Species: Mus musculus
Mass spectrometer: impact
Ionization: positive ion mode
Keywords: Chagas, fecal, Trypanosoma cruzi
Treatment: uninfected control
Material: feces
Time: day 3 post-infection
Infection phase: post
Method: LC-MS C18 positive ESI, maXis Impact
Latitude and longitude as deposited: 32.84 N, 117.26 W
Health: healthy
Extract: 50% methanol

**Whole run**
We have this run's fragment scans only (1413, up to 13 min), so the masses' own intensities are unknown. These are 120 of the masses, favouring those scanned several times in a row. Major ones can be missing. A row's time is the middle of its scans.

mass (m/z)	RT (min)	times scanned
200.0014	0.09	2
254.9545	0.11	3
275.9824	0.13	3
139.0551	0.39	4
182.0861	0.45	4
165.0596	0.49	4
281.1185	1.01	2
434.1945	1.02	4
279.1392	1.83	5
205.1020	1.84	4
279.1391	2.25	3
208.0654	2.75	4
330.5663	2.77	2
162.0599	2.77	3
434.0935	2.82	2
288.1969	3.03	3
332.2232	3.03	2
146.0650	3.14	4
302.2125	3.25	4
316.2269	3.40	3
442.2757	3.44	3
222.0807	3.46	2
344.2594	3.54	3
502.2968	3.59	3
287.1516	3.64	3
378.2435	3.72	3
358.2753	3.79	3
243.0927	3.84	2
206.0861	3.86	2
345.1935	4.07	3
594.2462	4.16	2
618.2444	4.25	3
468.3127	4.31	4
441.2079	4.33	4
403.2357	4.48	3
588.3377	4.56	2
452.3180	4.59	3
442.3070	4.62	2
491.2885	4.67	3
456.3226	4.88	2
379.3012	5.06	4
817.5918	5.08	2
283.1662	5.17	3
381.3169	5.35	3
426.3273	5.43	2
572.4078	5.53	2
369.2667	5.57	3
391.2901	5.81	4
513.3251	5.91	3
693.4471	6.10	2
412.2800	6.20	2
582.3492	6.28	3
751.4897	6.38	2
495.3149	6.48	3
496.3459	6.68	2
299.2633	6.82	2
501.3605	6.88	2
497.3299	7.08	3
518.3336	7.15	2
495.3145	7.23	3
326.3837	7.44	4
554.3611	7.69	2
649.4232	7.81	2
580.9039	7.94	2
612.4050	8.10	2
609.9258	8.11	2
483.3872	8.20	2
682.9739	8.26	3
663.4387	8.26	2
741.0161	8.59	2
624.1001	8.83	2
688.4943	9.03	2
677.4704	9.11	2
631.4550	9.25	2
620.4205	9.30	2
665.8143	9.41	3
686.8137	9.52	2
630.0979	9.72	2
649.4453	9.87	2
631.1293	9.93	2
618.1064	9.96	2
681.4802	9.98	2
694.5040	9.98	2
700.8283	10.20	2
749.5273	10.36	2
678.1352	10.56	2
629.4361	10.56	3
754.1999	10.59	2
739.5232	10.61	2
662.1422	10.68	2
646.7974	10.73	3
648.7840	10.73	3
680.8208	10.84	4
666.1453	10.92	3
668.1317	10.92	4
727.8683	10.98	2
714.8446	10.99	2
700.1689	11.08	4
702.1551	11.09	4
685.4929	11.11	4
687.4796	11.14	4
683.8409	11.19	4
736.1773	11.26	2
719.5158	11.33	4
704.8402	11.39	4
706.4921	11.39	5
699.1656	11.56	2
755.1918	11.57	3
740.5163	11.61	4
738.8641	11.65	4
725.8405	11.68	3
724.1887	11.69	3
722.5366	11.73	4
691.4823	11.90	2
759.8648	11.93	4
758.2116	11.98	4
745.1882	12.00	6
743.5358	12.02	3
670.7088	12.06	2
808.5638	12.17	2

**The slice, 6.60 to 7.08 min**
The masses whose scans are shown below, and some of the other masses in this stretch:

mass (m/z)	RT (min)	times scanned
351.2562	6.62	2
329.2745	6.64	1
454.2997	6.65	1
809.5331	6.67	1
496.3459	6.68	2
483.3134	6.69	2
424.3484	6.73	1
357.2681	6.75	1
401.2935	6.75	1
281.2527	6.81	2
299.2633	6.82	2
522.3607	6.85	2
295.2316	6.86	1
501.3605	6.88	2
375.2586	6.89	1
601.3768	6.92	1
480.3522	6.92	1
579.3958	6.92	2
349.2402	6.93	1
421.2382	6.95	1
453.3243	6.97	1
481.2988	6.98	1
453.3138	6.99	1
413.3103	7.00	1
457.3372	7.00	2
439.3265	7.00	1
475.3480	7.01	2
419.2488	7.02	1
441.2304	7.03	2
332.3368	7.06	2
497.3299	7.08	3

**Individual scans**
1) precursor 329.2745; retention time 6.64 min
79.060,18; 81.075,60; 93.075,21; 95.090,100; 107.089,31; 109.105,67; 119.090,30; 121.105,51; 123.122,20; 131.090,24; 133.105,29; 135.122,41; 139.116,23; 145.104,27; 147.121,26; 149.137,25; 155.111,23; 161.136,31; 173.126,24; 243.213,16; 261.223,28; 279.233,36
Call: Unassigned.

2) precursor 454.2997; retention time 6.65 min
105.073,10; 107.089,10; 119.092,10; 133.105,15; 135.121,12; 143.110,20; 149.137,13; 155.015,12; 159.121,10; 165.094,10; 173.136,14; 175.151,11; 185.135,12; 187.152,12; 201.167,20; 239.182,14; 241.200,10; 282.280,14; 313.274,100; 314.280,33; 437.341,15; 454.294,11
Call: The ion is C21H45NO7P+. A better scan would help confirm this.

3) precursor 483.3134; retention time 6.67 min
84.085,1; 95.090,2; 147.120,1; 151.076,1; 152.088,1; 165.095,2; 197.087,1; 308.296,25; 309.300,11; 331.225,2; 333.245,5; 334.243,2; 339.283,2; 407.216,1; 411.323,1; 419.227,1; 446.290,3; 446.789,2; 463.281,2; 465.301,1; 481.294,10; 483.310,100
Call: Tentative composition C28H44NaO5+. Another ion of the same compound would help confirm this.

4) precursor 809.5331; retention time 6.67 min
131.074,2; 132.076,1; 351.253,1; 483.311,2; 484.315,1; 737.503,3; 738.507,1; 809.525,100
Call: Tentative composition C39H78NaO15+. Another ion of the same compound would help confirm this.

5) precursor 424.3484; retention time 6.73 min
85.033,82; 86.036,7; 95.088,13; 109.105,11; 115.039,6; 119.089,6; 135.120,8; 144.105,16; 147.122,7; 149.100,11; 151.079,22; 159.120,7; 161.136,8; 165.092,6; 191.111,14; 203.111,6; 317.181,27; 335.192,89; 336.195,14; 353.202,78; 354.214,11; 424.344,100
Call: Tentative composition C25H46NO4+. Much of the strong signal is not assigned to this ion.

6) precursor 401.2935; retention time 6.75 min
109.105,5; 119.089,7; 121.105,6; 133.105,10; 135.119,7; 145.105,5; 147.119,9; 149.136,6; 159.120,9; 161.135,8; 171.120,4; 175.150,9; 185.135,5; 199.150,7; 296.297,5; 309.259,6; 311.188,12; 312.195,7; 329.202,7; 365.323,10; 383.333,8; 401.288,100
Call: Unassigned.

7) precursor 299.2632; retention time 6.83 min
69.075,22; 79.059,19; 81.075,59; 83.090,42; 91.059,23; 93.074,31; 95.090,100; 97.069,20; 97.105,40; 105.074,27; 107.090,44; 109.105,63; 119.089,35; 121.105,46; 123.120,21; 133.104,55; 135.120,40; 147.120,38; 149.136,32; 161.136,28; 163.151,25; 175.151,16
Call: No annotation.

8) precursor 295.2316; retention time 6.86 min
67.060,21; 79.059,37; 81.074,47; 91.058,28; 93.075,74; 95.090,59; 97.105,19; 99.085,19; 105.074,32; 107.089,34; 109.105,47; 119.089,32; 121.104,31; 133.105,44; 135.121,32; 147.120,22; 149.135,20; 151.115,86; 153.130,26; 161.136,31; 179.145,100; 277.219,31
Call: Losses from the precursor: H2O to 277.219.

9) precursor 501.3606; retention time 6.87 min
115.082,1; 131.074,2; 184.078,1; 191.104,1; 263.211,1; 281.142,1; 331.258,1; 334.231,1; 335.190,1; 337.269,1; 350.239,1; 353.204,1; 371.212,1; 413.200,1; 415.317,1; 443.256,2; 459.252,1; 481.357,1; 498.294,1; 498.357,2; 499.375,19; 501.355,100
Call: Tentative composition C29H50NaO5+. Another ion of the same compound would help confirm this.

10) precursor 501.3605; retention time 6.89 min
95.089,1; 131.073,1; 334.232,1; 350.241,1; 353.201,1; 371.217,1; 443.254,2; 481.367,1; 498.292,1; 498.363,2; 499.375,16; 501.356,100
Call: Tentative composition C29H50NaO5+. Another ion of the same compound would help confirm this.

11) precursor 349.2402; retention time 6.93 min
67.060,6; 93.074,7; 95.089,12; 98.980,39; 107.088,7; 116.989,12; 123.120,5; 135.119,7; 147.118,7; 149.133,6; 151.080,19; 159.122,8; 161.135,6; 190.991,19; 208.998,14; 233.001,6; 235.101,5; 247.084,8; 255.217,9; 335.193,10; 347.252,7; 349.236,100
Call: Tentative composition C21H33O4+. A better scan would help confirm this. Much of the strong signal is not assigned to this ion.

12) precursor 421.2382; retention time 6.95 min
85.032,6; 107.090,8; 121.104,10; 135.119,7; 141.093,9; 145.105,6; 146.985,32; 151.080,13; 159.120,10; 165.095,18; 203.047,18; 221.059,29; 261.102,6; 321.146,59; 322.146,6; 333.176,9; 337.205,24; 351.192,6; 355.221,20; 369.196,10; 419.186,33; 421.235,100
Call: Tentative composition C18H39NaO7P+. A better scan would help confirm this.

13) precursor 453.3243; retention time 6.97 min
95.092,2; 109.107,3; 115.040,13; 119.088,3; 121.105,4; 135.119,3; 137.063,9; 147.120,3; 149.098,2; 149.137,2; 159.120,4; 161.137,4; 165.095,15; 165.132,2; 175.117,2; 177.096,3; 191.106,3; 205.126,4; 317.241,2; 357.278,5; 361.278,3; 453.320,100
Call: Tentative composition C24H46NaO6+. A better scan would help confirm this.

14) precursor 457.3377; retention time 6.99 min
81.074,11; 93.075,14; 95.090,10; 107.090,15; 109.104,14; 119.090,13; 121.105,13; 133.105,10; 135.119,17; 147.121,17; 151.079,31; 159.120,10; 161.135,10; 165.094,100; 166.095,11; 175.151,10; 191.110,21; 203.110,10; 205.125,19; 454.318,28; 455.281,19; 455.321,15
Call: Tentative composition C29H45O4+. A better scan would help confirm this. Much of the strong signal is not assigned to this ion.

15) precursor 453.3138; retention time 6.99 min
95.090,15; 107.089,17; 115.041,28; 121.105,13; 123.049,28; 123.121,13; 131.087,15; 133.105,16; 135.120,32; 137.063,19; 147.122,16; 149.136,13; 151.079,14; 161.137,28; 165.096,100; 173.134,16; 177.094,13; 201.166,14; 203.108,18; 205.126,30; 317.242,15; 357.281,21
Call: No annotation.

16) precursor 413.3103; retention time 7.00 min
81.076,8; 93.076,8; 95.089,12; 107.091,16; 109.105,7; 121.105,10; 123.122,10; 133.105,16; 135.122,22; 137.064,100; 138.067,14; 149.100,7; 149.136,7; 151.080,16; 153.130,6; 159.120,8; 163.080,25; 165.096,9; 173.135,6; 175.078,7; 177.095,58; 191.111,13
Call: Formula candidates: C24H45O3S+ 0.22.

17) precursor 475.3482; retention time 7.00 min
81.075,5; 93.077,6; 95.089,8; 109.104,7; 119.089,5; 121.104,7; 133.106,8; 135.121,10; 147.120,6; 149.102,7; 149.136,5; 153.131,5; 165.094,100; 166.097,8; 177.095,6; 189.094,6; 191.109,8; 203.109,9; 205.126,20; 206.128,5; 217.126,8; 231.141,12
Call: Tentative composition C29H47O5+. Another ion of the same compound would help confirm this. Much of the strong signal is not assigned to this ion.

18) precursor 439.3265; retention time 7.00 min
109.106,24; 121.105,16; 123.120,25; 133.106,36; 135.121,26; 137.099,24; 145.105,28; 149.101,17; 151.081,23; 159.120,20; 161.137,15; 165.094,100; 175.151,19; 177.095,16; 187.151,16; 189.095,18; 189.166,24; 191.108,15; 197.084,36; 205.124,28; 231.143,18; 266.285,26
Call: Tentative composition C29H43O3+. Another ion of the same compound would help confirm this. Much of the strong signal is not assigned to this ion.

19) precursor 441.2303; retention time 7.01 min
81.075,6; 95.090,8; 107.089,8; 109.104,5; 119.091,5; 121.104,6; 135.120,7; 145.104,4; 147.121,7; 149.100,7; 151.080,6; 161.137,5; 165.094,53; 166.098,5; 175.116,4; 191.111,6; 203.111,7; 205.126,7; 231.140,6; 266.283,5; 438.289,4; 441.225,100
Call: Tentative composition C24H34NaO6+. A better scan would help confirm this.

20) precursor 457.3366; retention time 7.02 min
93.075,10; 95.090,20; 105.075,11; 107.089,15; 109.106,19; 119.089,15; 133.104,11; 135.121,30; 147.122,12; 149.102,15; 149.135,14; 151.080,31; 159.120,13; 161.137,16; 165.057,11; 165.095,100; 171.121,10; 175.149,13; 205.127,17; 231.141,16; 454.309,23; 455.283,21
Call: Tentative composition C29H45O4+. A better scan would help confirm this. Much of the strong signal is not assigned to this ion.

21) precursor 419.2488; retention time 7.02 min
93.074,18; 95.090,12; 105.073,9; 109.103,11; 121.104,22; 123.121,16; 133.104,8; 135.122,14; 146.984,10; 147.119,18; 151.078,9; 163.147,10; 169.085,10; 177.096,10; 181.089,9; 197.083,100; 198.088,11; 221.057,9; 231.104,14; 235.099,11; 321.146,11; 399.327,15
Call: Tentative composition C24H35O6+. A better scan would help confirm this.

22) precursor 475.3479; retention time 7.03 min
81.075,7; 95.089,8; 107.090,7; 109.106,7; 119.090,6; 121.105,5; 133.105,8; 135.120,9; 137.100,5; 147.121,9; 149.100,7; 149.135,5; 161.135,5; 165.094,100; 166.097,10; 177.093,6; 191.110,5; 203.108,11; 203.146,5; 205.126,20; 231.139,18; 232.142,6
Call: C29H47O5+; most likely C29H46O5 as [M+H]+. No structure assigned. Much of the strong signal is not assigned to this ion.

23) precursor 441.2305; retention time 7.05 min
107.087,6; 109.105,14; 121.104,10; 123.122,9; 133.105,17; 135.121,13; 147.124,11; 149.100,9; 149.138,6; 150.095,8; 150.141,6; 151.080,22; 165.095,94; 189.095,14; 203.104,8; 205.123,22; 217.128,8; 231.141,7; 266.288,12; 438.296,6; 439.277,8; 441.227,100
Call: Tentative composition C24H34NaO6+. A better scan would help confirm this. Much of the strong signal is not assigned to this ion.

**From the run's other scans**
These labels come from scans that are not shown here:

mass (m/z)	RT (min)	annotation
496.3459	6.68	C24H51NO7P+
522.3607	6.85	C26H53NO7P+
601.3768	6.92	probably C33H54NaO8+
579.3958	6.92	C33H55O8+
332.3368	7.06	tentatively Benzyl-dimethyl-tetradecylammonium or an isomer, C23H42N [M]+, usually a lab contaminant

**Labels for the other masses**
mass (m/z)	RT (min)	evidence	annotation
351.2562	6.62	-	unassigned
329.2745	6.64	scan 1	unassigned
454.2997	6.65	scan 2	probably C21H45NO7P+
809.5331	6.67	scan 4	tentatively C39H78NaO15+
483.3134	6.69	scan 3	tentatively C28H44NaO5+
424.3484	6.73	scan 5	tentatively C25H46NO4+ (the spectrum may be mixed)
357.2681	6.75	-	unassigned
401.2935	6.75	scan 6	unassigned
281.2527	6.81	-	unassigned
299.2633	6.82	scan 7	unassigned
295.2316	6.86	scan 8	unassigned
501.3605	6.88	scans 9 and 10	tentatively C29H50NaO5+
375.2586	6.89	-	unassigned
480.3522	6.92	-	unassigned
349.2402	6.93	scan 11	tentatively C21H33O4+ (the spectrum may be mixed)
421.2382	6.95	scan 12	tentatively C18H39NaO7P+
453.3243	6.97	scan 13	tentatively C24H46NaO6+
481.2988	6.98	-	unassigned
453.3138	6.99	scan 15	unassigned
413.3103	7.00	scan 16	unassigned
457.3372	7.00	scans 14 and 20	tentatively C29H45O4+ (the spectrum may be mixed)
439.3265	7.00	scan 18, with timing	probably [M+H-2H2O]+ of the molecule that gives 475.3480 (C29H46O5)
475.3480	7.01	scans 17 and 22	probably C29H46O5 [M+H]+ (the spectrum may be mixed)
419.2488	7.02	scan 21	tentatively C24H35O6+
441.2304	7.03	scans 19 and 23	tentatively C24H34NaO6+
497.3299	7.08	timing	probably [M+Na]+ of the molecule that gives 475.3480 (C29H46O5)

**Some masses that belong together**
- At 7.01 min, 3 masses probably come from one molecule, C29H46O5: 475.3480 [M+H]+, 497.3299 [M+Na]+ and 439.3265 [M+H-2H2O]+.